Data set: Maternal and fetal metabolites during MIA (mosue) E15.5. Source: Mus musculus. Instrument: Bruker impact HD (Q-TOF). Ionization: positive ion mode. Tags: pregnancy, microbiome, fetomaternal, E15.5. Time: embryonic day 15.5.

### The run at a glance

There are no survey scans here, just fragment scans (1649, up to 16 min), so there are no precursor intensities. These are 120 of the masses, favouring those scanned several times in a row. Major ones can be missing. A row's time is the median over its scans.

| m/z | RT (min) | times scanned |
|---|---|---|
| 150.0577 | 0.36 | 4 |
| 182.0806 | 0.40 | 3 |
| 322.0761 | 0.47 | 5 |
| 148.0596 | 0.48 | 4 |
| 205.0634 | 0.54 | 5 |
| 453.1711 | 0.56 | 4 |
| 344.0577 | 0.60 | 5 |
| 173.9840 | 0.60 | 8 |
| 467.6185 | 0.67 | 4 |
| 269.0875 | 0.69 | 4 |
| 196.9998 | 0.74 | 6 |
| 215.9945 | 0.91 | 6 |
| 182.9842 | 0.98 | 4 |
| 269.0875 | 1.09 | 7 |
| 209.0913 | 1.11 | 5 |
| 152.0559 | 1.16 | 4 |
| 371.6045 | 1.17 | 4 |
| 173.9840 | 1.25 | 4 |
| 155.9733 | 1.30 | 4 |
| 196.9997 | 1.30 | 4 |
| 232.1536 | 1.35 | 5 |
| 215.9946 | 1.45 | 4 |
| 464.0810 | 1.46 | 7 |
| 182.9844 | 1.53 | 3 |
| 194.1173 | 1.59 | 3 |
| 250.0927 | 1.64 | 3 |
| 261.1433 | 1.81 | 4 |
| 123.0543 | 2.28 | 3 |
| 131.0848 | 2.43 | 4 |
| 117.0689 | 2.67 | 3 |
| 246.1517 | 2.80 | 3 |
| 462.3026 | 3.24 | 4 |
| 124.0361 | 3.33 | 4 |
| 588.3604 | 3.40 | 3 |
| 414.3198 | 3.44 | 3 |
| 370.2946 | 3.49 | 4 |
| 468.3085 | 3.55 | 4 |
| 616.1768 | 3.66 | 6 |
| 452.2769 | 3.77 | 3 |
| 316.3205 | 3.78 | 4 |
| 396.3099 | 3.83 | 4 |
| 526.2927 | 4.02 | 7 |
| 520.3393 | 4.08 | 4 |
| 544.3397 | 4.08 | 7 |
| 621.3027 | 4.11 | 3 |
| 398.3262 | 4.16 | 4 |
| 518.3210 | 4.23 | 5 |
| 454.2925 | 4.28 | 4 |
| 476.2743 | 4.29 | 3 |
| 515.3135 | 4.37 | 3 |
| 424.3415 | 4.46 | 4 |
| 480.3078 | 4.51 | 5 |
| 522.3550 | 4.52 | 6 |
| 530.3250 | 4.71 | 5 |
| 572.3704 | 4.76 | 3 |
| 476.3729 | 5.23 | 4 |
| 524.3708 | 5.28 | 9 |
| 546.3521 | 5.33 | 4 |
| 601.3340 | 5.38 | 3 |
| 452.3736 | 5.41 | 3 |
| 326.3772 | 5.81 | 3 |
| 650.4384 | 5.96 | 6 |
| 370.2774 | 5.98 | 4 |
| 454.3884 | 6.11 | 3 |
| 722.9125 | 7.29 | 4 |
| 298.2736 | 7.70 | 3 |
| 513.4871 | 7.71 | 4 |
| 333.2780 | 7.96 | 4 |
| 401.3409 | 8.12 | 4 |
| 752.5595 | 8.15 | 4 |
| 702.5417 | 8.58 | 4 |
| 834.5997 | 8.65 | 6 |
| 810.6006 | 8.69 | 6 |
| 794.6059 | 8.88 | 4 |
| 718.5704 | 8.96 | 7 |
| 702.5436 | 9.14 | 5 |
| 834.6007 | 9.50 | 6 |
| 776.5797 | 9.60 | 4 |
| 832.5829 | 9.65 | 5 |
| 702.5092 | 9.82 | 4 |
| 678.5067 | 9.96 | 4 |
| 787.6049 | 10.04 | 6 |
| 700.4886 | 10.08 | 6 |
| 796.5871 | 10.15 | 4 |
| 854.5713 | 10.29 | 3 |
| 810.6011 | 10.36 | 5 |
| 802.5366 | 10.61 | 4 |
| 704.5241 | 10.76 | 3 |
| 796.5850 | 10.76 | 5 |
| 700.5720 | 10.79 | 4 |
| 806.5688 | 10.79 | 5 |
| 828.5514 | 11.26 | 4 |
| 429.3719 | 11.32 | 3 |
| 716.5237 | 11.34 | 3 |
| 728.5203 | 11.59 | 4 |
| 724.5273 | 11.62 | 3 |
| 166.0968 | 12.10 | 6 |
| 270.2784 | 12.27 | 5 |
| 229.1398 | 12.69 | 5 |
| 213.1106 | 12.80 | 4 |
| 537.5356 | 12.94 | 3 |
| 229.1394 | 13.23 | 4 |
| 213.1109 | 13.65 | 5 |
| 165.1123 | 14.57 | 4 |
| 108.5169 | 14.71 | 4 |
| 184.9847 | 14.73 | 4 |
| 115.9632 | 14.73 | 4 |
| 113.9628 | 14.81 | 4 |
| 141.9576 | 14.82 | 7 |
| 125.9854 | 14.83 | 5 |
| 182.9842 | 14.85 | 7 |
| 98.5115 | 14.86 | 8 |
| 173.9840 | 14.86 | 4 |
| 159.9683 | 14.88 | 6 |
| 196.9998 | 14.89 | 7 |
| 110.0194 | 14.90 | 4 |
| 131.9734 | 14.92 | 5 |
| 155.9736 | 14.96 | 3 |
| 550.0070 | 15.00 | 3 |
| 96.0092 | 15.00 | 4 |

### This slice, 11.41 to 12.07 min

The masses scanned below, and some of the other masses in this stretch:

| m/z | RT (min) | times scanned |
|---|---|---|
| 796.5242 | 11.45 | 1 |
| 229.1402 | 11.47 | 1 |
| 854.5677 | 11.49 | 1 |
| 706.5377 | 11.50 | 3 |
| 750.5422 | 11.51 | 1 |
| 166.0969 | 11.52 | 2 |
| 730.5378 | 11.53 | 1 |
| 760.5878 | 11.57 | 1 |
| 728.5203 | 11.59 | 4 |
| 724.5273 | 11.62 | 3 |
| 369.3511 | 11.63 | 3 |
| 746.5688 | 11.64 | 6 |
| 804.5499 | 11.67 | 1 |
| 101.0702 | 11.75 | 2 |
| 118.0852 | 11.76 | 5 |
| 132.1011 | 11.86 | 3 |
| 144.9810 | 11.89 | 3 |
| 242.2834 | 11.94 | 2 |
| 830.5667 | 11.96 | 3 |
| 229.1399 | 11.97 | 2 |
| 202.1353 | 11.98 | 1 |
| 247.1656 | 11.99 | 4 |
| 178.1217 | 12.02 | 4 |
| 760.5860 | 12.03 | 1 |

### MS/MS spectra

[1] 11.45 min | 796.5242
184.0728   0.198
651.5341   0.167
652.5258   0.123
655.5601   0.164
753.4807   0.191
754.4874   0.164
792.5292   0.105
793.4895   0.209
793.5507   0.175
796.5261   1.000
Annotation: Tentative composition C45H76NNaO7P+. This ion alone may not settle the call.

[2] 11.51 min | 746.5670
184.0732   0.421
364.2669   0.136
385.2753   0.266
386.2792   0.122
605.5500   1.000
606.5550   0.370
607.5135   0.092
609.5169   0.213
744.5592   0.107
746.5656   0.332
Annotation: Composition C41H81NO8P+; not identified further. (p = 0.99).
Fragment ions: 184.0732 C5H15NO4P+ | 385.2753 C28H35N+• | 605.5500 C39H73O4+ (loss of C2H8NO4P) | 609.5169 C34H74O6P+ (loss of C7H7NO2)

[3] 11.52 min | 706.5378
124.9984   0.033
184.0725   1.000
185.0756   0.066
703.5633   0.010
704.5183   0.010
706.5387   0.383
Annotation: Fragments are those of a phosphatidylcholine. Mass fits PC 30:0, C38H76NO8P, as [M+H]+.
Fragment ions: 184.0725 C5H15NO4P+ | 706.5387 C38H77NO8P+ (precursor)

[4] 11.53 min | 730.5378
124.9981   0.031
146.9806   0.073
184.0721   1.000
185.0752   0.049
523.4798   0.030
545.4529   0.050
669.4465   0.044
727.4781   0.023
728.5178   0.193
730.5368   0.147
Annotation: Likely formula C40H76NO8P ([M+H]+, ion C40H77NO8P+). (p = 0.96). Likely class: Glycerophospholipids.
Fragment ions: 184.0721 C5H15NO4P+ | 545.4529 C35H61O4+ | 730.5368 C40H77NO8P+ (precursor)

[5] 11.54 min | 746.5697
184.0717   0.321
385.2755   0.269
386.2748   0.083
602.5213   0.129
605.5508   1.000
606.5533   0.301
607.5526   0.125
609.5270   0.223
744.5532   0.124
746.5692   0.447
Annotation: Composition C41H81NO8P+; not identified further. (p = 0.99). Likely class: Glycerophospholipids.
Fragment ions: 184.0717 C5H15NO4P+ | 385.2755 C28H35N+• | 602.5213 C35H73NO4P+ (loss of C6H8O4) | 605.5508 C39H73O4+ (loss of C2H8NO4P) | 746.5692 C41H81NO8P+ (precursor)

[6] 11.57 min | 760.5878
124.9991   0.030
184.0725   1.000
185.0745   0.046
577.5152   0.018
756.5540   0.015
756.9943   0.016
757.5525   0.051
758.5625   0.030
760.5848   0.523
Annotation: [M+H]+ of PC 34:1, C42H82NO8P (rule-based lipid annotation). Only the total of carbons and double bonds is known.
Fragment ions: 184.0725 C5H15NO4P+ | 760.5848 C42H83NO8P+ (precursor)

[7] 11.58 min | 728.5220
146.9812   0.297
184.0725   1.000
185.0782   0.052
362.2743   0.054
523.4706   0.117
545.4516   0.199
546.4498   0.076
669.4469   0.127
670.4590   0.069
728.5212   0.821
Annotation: Tentative composition C38H76NNaO8P+. (p = 0.71). Likely class: Glycerophospholipids.
Fragment ions: 146.9812 C2H5NaO4P+ | 523.4706 C33H63O4+ | 669.4469 C35H67NaO8P+ (loss of C3H9N) | 728.5212 C38H76NNaO8P+ (precursor)

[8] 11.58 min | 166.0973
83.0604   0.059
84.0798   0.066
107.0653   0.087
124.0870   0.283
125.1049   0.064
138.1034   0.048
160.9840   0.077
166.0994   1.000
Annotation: Neutral losses: C2H2O to 124.0870. Fragments with one fitting formula: 84.0798 C5H10N+, 83.0604 C4H7N2+. Commonly read as 84.0798 (lysine or pipecolate immonium), though other structures fit.

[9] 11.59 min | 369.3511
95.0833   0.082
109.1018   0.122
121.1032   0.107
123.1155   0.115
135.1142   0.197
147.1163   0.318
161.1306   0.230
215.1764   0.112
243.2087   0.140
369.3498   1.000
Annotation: Composition C27H45+; not identified further. This scan alone may not settle the call.

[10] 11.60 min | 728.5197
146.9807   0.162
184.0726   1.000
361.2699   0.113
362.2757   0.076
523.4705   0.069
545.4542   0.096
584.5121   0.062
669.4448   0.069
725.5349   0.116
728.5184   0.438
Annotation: Likely formula C40H74NO8P ([M+H]+, ion C40H75NO8P+). (p = 0.85).
Fragment ions: 184.0726 C5H15NO4P+ | 361.2699 C23H37O3+ | 523.4705 C33H63O4+ | 545.4542 C35H61O4+ (loss of C5H14NO4P) | 584.5121 C35H71NO3P+ (loss of C5H4O5) | 669.4448 C37H66O8P+ (loss of C3H9N) | 728.5184 C40H75NO8P+ (precursor)

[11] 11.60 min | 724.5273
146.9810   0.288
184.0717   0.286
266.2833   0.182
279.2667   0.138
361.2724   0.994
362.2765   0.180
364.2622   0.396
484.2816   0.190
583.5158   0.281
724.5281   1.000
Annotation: Composition C41H75NO7P+; not identified further. (p = 0.99).
Fragment ions: 184.0717 C5H15NO4P+ | 266.2833 C18H36N+ | 279.2667 C19H35O+ | 361.2724 C23H37O3+ | 364.2622 C25H34NO+ | 484.2816 C25H43NO6P+ | 583.5158 C36H72O3P+ (loss of C5H3NO4) | 724.5281 C41H75NO7P+ (precursor)

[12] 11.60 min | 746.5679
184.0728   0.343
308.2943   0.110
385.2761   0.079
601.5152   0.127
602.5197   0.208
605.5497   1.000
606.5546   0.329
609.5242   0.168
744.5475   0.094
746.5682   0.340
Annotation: Composition C41H81NO8P+; not identified further. (p = 0.99).
Fragment ions: 184.0728 C5H15NO4P+ | 308.2943 C20H38NO+ | 601.5152 C39H69O4+ | 605.5497 C39H73O4+ (loss of C2H8NO4P) | 746.5682 C41H81NO8P+ (precursor)

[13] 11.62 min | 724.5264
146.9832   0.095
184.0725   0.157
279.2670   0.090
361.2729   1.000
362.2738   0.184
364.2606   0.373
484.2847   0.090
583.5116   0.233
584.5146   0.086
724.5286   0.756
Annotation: Composition C41H75NO7P+; not identified further. (p = 1.00).
Fragment ions: 146.9832 C4H4O4P+ | 184.0725 C5H15NO4P+ | 279.2670 C19H35O+ | 361.2729 C23H37O3+ | 724.5286 C41H75NO7P+ (precursor)

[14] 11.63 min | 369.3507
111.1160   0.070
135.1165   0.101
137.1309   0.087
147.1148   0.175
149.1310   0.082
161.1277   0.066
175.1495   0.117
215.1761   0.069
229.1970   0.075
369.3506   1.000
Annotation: Composition C27H45+; not identified further.

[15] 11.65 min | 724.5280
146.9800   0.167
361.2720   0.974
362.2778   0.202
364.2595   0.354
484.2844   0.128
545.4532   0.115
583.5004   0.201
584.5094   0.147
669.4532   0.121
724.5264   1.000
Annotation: Likely formula C41H74NO7P ([M+H]+, ion C41H75NO7P+). (p = 0.96). Likely class: Glycerophospholipids.
Fragment ions: 361.2720 C23H37O3+ | 545.4532 C35H61O4+ (loss of C6H14NO3P) | 724.5264 C41H75NO7P+ (precursor)

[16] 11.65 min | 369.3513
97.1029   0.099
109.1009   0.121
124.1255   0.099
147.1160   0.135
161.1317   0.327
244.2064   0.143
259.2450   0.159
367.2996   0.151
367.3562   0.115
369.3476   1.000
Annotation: Composition C27H45+; not identified further. This scan alone may not settle the call.

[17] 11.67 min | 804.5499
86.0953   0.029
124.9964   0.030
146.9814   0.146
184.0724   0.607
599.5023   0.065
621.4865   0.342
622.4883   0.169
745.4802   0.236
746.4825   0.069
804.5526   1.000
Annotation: Composition C44H80NNaO8P+; not identified further. (p = 0.98).
Fragment ions: 86.0953 C5H12N+ | 146.9814 C2H5NaO4P+ | 599.5023 C39H67O4+ | 621.4865 C41H65O4+ | 804.5526 C44H80NNaO8P+ (precursor)

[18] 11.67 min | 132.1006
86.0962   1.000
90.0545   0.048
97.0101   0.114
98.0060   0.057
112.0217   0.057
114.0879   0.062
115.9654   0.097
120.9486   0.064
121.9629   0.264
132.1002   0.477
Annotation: Likely formula C6H13NO2 ([M+H]+, ion C6H14NO2+). (p = 0.98).
Ranked candidates for C6H13NO2 [M+H]+: Leucine, CC(C)CC(N)C(=O)O (34%) | Isoleucine, CCC(C)C(N)C(=O)O (6%) | other (60%)
Fragment ions: 86.0962 C5H12N+ (loss of CH2O2) | 90.0545 C3H8NO2+ (loss of C3H6) | 132.1002 C6H14NO2+ (precursor)

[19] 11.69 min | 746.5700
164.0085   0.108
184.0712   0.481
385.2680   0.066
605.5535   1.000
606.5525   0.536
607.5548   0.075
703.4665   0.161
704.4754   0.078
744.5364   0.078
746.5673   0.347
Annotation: Composition C41H81NO8P+; not identified further.

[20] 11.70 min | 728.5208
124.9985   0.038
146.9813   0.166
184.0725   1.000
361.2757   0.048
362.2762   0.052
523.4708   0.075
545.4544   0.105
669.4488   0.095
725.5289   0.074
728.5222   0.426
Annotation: Tentative composition C38H76NNaO8P+. (p = 0.71). Likely class: Glycerophospholipids.
Fragment ions: 146.9813 C2H5NaO4P+ | 523.4708 C33H63O4+ | 728.5222 C38H76NNaO8P+ (precursor)

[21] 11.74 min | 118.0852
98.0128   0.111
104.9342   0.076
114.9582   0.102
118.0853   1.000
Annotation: Tentative composition C5H12NO2+. This scan alone may not settle the call.

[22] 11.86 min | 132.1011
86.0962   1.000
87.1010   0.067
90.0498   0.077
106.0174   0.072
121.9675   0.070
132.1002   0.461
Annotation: Likely formula C6H13NO2 ([M+H]+, ion C6H14NO2+). This scan alone may not settle the call. (p = 0.91).
Ranked candidates for C6H13NO2 [M+H]+: Leucine, CC(C)CC(N)C(=O)O (16%) | Isoleucine, CCC(C)C(N)C(=O)O (3%) | other (81%)
Fragment ions: 86.0962 C5H12N+ (loss of CH2O2) | 132.1002 C6H14NO2+ (precursor)

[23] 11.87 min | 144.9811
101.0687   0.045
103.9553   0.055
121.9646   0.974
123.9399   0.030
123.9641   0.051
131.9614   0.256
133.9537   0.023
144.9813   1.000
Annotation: Likely inorganic or metal-containing ion. (p = 0.80)

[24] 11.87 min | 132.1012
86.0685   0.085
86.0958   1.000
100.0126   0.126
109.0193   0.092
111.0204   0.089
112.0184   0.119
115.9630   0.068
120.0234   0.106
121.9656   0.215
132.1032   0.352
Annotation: Likely formula C6H13NO2 ([M+H]+, ion C6H14NO2+). This scan alone may not settle the call. (p = 0.92).
Ranked candidates for C6H13NO2 [M+H]+: Leucine, CC(C)CC(N)C(=O)O (16%) | Isoleucine, CCC(C)C(N)C(=O)O (3%) | other (81%)
Fragment ions: 86.0958 C5H12N+ (loss of CH2O2)

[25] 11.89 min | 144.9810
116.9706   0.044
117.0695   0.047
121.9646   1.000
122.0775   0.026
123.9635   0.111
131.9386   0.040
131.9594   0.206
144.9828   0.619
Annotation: Likely inorganic or metal-containing ion. (p = 0.80)

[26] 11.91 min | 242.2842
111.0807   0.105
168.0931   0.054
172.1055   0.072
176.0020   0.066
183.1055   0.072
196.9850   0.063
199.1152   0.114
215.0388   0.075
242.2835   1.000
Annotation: Tentative composition C16H36N+.

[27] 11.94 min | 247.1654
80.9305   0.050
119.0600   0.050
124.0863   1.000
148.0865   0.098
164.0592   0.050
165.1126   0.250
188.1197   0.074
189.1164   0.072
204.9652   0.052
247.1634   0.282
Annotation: Tentative composition C12H19N6+. (p = 0.74).
Fragment ions: 119.0600 C7H7N2+ (loss of C5H12N4) | 124.0863 C6H10N3+ (loss of C6H9N3) | 148.0865 C8H10N3+ (loss of C4H9N3) | 165.1126 C8H13N4+ (loss of C4H6N2) | 247.1634 C12H19N6+ (precursor)

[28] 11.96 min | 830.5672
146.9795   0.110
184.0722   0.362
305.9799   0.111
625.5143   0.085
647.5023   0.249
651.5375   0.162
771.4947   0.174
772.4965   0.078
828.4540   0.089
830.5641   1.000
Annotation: Tentative composition C48H81NO8P+. (p = 0.58).
Fragment ions: 184.0722 C5H15NO4P+ | 647.5023 C43H67O4+ (loss of C5H14NO4P) | 771.4947 C45H72O8P+ (loss of C3H9N) | 830.5641 C48H81NO8P+ (precursor)

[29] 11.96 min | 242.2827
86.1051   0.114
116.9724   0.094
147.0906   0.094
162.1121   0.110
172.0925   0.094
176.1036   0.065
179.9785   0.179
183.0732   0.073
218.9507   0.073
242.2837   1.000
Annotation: Tentative composition C16H36N+. This scan alone may not settle the call.

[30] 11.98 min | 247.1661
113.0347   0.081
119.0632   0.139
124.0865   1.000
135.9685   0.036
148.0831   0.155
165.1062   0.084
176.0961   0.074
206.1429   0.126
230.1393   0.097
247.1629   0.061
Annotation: Tentative composition C12H19N6+. This scan alone may not settle the call. (p = 0.73).
Fragment ions: 124.0865 C6H10N3+ (loss of C6H9N3) | 230.1393 C12H16N5+ (loss of NH3) | 247.1629 C12H19N6+ (precursor)

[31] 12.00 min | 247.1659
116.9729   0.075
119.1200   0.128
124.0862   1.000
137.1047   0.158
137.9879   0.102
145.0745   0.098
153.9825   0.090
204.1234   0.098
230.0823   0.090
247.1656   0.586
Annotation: Composition C12H19N6+; not identified further. This scan alone may not settle the call. (p = 0.97).
Fragment ions: 124.0862 C6H10N3+ (loss of C6H9N3) | 145.0745 C9H9N2+ (loss of C3H10N4) | 204.1234 C10H14N5+ (loss of C2H5N) | 247.1656 C12H19N6+ (precursor)

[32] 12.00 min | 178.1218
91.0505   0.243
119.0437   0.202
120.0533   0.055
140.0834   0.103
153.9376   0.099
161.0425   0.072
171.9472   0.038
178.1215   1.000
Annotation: Composition C11H16NO+; not identified further. This scan alone may not settle the call.

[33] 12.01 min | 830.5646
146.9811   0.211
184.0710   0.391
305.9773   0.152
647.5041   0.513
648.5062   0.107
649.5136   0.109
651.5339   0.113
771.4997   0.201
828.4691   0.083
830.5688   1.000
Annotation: Probably PC 38:5, C46H82NO8P, as [M+Na]+. (p = 0.88).
Fragment ions: 146.9811 C2H5NaO4P+ | 647.5041 C43H67O4+ | 651.5339 C43H71O4+ | 830.5688 C46H82NNaO8P+ (precursor)

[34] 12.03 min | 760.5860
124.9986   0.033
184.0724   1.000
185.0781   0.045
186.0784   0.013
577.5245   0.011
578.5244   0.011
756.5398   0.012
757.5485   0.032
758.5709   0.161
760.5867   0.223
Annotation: PC 34:1, C42H82NO8P, [M+H]+; phosphatidylcholine by its class-specific fragments. Only the total of carbons and double bonds is known.
Fragment ions: 184.0724 C5H15NO4P+ | 760.5867 C42H83NO8P+ (precursor)

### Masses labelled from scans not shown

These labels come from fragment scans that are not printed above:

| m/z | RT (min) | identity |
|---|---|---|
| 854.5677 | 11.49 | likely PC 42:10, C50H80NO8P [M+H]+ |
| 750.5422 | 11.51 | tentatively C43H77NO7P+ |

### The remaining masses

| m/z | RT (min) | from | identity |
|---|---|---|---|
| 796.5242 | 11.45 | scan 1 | tentatively C45H76NNaO7P+ |
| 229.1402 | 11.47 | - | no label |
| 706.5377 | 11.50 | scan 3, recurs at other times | PC 30:0, C38H76NO8P [M+H]+ (perhaps background, or a peak's tail) |
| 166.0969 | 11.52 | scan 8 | no label |
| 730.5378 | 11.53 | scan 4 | probably C40H76NO8P [M+H]+ |
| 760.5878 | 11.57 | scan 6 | PC 34:1, C42H82NO8P [M+H]+ |
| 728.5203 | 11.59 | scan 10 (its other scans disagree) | probably C40H74NO8P [M+H]+ |
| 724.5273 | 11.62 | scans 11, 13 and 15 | probably C41H74NO7P [M+H]+ |
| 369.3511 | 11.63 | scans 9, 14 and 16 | probably C27H45+ |
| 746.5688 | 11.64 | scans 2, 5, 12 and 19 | C41H81NO8P+ |
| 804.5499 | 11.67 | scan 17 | C44H80NNaO8P+ |
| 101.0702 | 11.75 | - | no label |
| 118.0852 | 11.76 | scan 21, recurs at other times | tentatively C5H12NO2+ (perhaps background, or a peak's tail) |
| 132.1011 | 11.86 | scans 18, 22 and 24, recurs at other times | probably C6H13NO2 [M+H]+ (perhaps background, or a peak's tail) |
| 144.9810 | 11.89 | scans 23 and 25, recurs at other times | probably an inorganic or metal-containing ion (perhaps background, or a peak's tail) |
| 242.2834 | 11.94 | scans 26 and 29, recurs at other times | tentatively C16H36N+ (perhaps background, or a peak's tail) |
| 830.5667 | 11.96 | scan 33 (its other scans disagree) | likely PC 38:5, C46H82NO8P [M+Na]+ |
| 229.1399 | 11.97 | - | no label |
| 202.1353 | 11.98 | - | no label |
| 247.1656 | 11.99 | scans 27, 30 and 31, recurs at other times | tentatively C12H19N6+ (perhaps background, or a peak's tail) |
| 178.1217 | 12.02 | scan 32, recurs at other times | probably C11H16NO+ (perhaps background, or a peak's tail) |
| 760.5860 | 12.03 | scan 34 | PC 34:1, C42H82NO8P [M+H]+ |